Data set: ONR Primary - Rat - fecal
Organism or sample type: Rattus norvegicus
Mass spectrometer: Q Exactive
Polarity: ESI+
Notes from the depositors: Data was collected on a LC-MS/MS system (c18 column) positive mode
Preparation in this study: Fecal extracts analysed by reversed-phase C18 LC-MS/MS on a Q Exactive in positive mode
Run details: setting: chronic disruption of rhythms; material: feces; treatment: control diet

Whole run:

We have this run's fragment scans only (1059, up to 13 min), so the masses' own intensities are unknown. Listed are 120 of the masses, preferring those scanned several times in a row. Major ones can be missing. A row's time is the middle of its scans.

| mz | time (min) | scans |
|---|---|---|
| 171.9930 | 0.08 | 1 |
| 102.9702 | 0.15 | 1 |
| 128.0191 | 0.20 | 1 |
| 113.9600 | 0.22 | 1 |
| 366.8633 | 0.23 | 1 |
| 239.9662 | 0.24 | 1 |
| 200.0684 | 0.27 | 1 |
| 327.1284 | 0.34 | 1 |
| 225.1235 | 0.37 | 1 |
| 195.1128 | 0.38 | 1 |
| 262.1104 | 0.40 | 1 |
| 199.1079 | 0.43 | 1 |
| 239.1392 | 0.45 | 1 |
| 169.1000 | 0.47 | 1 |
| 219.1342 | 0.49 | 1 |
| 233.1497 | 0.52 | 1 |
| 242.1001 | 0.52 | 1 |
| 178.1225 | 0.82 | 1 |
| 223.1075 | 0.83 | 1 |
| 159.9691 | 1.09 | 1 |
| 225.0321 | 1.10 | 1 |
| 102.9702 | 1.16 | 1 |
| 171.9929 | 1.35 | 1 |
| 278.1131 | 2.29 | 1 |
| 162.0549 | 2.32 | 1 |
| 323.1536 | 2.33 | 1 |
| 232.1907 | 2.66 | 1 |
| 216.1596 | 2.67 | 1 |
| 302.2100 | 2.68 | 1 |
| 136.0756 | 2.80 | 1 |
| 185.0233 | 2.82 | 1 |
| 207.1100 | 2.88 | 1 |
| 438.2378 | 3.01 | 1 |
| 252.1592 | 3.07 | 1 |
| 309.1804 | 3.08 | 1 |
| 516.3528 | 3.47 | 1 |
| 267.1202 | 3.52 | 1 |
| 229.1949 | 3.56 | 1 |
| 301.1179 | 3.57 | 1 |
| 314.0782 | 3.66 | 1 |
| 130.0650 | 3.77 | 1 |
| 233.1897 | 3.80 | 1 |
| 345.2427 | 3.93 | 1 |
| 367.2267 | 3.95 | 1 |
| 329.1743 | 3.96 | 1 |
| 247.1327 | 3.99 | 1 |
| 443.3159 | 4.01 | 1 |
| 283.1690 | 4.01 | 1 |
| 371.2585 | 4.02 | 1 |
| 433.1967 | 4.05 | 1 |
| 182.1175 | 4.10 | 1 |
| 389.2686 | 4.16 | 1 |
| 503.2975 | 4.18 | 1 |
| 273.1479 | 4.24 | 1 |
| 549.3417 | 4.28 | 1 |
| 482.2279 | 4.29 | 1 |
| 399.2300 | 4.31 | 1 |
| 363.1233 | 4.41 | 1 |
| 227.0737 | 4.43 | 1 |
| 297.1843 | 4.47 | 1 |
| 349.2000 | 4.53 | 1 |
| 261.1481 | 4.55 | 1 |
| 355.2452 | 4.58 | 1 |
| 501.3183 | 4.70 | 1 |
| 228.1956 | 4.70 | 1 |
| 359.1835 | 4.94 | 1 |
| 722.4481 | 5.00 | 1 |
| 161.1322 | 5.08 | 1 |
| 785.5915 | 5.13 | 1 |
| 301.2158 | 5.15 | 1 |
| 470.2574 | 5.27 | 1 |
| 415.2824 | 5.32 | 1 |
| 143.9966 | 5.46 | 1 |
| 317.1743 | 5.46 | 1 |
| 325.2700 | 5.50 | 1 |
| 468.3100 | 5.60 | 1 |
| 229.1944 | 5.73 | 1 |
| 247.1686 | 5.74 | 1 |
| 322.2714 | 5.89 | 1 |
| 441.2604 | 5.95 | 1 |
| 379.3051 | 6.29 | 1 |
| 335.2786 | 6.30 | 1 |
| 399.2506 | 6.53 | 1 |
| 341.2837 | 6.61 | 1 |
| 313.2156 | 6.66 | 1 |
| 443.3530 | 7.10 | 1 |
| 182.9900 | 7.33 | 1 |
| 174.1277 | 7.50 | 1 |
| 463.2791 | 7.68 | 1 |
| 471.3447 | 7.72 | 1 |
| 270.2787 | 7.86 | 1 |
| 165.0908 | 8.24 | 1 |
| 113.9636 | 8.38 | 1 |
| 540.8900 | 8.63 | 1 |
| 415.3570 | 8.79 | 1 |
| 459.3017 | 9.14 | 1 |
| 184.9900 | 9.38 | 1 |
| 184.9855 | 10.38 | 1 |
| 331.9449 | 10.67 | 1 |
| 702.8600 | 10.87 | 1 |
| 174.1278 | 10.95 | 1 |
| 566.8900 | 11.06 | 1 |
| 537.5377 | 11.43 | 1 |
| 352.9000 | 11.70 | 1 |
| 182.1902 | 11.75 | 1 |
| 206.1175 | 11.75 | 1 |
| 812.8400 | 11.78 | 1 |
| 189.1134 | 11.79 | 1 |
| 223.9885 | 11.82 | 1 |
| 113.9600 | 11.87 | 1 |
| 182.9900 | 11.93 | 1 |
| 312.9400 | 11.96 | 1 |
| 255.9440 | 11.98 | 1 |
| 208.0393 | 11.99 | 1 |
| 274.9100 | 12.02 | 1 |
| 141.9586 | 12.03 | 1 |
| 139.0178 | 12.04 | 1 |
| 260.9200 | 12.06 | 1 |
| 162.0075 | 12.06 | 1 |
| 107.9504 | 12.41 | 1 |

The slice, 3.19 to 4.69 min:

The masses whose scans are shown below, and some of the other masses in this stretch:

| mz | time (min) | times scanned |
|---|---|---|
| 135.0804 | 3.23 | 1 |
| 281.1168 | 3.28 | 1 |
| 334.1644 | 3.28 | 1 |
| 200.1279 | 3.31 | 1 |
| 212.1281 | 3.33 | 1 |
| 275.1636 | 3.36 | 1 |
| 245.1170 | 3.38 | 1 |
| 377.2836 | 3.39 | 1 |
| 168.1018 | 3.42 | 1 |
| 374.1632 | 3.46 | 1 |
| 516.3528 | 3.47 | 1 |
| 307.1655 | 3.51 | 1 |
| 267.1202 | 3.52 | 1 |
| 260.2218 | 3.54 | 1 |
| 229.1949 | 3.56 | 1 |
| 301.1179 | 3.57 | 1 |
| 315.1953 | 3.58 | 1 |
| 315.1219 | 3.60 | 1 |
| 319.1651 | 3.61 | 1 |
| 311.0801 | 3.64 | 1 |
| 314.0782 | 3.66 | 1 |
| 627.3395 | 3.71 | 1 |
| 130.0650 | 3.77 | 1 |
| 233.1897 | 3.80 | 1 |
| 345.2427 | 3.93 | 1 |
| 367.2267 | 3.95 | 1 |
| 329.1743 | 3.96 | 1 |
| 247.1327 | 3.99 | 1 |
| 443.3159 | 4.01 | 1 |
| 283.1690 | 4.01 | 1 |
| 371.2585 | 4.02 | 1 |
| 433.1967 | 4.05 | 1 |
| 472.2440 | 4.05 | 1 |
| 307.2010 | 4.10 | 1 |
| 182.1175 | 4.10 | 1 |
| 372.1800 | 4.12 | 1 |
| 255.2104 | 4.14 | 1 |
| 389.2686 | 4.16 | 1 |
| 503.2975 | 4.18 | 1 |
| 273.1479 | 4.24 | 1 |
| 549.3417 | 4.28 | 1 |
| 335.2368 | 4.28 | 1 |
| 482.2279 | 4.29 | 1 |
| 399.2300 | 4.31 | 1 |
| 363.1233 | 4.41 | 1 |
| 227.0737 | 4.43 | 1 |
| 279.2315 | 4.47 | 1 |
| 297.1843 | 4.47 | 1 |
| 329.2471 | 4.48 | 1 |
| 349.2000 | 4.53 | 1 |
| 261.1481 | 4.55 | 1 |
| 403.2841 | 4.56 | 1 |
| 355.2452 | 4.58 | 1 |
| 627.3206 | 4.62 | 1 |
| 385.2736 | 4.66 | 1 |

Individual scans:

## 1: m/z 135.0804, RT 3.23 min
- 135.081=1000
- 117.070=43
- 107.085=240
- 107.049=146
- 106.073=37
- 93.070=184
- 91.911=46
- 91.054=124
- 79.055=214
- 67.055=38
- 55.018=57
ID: Assigned ions: 107.085 C8H11+, 107.049 C7H7O+, 93.070 C7H9+, 91.054 C7H7+, 79.055 C6H7+, 55.018 C3H3O+. The ion is C9H11O+. Estimated probability 1.00.

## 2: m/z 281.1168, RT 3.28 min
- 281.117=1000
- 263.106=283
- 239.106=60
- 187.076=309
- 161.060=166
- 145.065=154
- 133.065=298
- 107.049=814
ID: Assigned ions: 187.076 C12H11O2+, 133.065 C9H9O+, 107.049 C7H7O+. The ion is C18H17O3+. Estimated probability 1.00.

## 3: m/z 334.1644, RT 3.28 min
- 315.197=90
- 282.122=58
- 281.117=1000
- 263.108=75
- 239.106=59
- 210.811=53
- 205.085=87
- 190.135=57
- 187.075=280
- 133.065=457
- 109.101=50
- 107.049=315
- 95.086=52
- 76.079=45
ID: Assigned ions: 281.117 C18H17O3+, 133.065 C9H9O+. C18H24NO5+; most likely C18H20O5 as [M+NH4]+. No structure assigned. Estimated probability 0.95.

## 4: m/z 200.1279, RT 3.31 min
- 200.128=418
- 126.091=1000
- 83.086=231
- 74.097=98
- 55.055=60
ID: Fragment formulas: 126.091 C7H12NO+, 83.086 C6H11+, 74.097 C4H12N+, 55.055 C4H7+. The ion is C10H18NO3+. Estimated probability 1.00.

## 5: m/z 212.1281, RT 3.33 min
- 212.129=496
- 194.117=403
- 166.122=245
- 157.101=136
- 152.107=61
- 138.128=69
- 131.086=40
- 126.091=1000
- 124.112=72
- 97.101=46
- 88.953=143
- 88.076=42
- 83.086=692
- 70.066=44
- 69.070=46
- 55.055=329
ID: Assigned product ions: 194.117 C11H16NO2+, 126.091 C7H12NO+, 83.086 C6H11+. The ion is C11H18NO3+. Estimated probability 1.00.

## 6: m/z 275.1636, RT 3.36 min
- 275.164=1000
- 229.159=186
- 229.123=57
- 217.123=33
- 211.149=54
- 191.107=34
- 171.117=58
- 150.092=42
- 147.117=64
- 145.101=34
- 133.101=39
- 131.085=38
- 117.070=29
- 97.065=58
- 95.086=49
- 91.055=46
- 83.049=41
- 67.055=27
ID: Fragment formulas: 229.159 C16H21O+, 171.117 C13H15+, 147.117 C11H15+, 97.065 C6H9O+. The ion is C17H23O3+. Estimated probability 1.00.

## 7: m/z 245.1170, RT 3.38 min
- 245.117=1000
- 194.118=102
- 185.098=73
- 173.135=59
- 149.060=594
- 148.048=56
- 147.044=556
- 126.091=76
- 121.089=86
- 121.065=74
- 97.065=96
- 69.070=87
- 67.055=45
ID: Assigned product ions: 149.060 C9H9O2+, 147.044 C9H7O2+, 97.065 C6H9O+, 69.070 C5H9+. The ion is C15H17O3+. Estimated probability 0.99.

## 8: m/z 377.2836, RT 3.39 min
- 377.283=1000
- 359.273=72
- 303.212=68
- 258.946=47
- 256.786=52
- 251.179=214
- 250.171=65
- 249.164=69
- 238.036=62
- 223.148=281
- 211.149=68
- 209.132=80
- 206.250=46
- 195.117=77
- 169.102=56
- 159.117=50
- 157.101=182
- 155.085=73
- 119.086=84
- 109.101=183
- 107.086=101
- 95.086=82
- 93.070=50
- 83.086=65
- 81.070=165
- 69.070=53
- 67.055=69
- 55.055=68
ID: Fragments: 251.179 C19H23+, 223.148 C17H19+, 109.101 C8H13+. The ion is C27H37O+. Estimated probability 0.92.

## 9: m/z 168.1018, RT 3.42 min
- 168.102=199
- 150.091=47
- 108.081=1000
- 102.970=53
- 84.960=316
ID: Peaks explained: 150.091 C9H12NO+, 108.081 C7H10N+. C9H14NO2+; most likely C9H13NO2 as [M+H]+. No structure assigned. Estimated probability 0.99.

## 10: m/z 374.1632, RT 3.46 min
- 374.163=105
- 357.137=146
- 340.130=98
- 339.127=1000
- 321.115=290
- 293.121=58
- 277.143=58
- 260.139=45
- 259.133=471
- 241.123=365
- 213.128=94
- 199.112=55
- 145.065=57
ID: Fragment formulas: 339.127 C17H23O5S+, 321.115 C17H21O4S+, 259.133 C16H19O3+, 241.123 C16H17O2+. The ion is C17H28NO6S+. Estimated probability 0.98.

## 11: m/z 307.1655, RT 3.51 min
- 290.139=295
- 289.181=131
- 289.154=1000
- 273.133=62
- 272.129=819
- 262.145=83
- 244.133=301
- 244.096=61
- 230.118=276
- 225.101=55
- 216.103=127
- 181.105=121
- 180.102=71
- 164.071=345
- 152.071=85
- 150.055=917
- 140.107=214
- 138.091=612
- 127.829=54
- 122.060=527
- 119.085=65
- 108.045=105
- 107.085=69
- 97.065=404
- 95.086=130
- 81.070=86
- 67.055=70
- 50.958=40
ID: Peaks explained: 289.154 C16H21N2O3+, 272.129 C16H18NO3+, 150.055 C8H8NO2+, 138.091 C8H12NO+, 122.060 C7H8NO+, 97.065 C6H9O+. The ion is C16H23N2O4+. Estimated probability 0.98.

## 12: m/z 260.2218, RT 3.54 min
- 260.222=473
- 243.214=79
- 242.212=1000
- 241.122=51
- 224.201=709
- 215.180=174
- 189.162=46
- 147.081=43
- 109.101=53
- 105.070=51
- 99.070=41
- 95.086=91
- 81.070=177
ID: Assigned product ions: 242.212 C14H28NO2+, 224.201 C14H26NO+. C14H30NO3+; most likely C14H29NO3 as [M+H]+. No structure assigned. Estimated probability 0.96.

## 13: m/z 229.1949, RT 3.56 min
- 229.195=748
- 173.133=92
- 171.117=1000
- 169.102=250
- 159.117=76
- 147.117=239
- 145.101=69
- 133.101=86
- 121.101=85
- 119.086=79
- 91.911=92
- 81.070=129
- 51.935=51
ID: Assigned ions: 171.117 C13H15+, 147.117 C11H15+. The ion is C17H25+. Estimated probability 0.97.

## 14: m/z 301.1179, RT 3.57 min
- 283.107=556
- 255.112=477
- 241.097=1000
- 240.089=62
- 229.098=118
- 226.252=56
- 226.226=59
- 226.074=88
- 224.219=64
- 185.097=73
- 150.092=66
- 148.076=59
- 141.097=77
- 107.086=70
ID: Fragments: 283.107 C16H15N2O3+, 255.112 C15H15N2O2+, 241.097 C14H13N2O2+, 229.098 C13H13N2O2+, 185.097 C13H13O+, 107.086 C8H11+. C16H17N2O4+; most likely C16H16N2O4 as [M+H]+. No structure assigned. Estimated probability 0.89.
Ranked candidates for C16H16N2O4 [M+H]+: C=CC1=C(C)C(=CC2=NC(=O)C(CCC(=O)O)=C2C)NC1=O: 16%; not listed: 84%

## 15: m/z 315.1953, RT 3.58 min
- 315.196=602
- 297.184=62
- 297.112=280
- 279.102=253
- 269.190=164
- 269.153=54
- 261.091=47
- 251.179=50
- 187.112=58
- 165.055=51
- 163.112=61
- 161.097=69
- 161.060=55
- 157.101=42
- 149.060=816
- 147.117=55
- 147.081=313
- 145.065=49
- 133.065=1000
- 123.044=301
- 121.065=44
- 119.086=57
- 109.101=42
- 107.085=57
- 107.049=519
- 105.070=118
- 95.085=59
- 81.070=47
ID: Assigned product ions: 149.060 C9H9O2+, 133.065 C9H9O+, 107.049 C7H7O+. The ion is C20H27O3+. Estimated probability 1.00.

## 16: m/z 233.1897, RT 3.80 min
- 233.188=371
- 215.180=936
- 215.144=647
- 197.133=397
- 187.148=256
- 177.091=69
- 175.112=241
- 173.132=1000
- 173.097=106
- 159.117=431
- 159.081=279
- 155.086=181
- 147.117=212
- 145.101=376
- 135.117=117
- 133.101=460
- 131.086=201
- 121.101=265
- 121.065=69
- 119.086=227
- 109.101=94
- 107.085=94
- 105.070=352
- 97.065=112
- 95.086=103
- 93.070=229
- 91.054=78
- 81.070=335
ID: The ion is C16H25O+. Estimated probability 1.00.

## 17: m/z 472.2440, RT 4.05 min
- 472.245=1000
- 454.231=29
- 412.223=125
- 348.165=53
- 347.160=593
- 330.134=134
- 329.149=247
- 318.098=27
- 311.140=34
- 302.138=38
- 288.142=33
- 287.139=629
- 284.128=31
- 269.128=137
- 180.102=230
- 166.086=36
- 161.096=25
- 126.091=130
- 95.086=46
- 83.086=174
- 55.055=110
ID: Assigned product ions: 347.160 C18H23N2O5+, 329.149 C18H21N2O4+, 287.139 C16H19N2O3+. C25H34N3O6+; most likely C25H33N3O6 as [M+H]+. No structure assigned. Estimated probability 0.90. Likely class: Tetrapyrroles and derivatives.

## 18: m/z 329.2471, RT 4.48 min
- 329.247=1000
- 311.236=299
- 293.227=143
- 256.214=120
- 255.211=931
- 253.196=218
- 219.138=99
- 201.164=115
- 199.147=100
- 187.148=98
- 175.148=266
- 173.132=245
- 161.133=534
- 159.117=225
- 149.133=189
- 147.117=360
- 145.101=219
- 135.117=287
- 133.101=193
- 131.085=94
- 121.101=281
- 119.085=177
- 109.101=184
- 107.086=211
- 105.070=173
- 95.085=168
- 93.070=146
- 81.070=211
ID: Fragment formulas: 311.236 C22H31O+, 255.211 C19H27+, 161.133 C12H17+, 147.117 C11H15+, 135.117 C10H15+, 121.101 C9H13+. Level 3: related to the [M+H-H2O]+ ion of Androsterone, CC12CCC3C(CCC4CC(O)CCC43C)C1CCC2=O, with +C3H4O (+56.0262 Da). (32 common, 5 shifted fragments) That gives C22H33O2+. The scaffold is a hypothesis.

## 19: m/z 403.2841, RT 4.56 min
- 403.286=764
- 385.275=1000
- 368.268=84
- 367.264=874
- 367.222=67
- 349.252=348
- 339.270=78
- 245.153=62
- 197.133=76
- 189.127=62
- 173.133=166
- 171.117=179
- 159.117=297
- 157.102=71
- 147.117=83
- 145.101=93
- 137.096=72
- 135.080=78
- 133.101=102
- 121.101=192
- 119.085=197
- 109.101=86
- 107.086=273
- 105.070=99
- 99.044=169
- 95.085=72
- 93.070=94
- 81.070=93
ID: Assigned ions: 385.275 C25H37O3+, 367.264 C25H35O2+. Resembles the [M+H]+ spectrum of Carda-5,20(22)-dienolide, 3,14-dihydroxy-, (3beta,9xi)- (CC12CCC(O)CC1=CCC1C2CCC2(C)C(C3=CC(=O)OC3)CCC12O, m/z 373.2373); the precursor differs by +C2H6. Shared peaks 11, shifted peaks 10. Formula C25H38O4, [M+H]+. The scaffold is a hypothesis.

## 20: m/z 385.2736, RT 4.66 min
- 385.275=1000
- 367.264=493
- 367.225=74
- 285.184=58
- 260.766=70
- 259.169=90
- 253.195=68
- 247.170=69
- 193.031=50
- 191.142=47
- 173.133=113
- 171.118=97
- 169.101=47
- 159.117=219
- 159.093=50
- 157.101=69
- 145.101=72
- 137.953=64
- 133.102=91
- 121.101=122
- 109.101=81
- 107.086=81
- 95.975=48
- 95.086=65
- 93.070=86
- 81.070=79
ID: Peaks explained: 367.264 C25H35O2+, 159.117 C12H15+, 121.101 C9H13+. The ion is C25H37O3+. Estimated probability 1.00. Likely class: Steroids and steroid derivatives.

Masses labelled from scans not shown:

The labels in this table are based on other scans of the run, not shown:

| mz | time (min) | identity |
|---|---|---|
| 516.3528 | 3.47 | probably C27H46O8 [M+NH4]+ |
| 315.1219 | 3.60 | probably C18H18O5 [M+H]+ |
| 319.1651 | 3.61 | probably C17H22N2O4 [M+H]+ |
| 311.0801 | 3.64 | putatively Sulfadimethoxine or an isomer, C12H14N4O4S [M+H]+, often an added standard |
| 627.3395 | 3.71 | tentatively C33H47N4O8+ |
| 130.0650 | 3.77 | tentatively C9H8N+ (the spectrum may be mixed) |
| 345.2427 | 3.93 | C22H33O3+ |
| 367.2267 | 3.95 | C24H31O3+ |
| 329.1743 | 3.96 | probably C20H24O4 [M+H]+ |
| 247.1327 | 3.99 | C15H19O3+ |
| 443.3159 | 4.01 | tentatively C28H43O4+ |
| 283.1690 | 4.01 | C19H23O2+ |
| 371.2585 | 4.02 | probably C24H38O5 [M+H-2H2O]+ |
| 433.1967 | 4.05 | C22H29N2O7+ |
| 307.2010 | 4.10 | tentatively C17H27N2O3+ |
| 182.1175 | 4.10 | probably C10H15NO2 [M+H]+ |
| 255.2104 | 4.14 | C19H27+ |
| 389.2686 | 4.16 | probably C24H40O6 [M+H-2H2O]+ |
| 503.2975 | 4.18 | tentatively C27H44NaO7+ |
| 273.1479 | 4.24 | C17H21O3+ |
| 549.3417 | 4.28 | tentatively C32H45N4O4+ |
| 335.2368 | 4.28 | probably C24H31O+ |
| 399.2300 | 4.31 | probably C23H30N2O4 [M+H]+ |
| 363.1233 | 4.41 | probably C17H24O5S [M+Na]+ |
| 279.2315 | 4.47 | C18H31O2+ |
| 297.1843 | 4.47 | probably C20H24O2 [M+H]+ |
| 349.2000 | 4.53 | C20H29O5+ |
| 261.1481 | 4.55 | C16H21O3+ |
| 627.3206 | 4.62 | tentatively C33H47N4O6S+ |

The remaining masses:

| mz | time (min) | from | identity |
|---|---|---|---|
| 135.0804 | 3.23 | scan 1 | C9H11O+ |
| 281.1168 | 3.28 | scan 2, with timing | probably [M+H-2H2O]+ of the molecule that gives 334.1644 (C18H20O5) |
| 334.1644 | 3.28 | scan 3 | probably C18H20O5 [M+NH4]+ |
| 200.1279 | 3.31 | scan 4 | C10H18NO3+ |
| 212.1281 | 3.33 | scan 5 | C11H18NO3+ |
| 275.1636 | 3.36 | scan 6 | C17H23O3+ |
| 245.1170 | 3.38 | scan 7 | C15H17O3+ |
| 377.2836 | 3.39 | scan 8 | C27H37O+ |
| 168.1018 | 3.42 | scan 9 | probably C9H13NO2 [M+H]+ |
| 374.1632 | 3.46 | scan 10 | C17H28NO6S+ |
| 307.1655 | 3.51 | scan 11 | C16H23N2O4+ |
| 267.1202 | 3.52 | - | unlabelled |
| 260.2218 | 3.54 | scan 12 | probably C14H29NO3 [M+H]+ |
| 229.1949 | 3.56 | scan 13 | C17H25+ |
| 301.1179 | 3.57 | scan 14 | probably C16H16N2O4 [M+H]+ |
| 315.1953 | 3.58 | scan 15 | C20H27O3+ |
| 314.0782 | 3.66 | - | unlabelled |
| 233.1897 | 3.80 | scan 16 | C16H25O+ |
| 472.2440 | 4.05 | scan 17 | probably C25H33N3O6 [M+H]+ |
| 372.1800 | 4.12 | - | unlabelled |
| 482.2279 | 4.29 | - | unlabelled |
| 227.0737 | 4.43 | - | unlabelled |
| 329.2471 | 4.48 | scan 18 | C22H33O2+ |
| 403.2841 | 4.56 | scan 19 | probably C25H38O4 [M+H]+ |
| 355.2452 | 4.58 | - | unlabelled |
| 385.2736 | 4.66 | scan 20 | C25H37O3+ |

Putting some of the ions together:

- At 3.28 min, 2 masses probably come from one molecule, C18H20O5: 334.1644 [M+NH4]+ and 281.1168 [M+H-2H2O]+.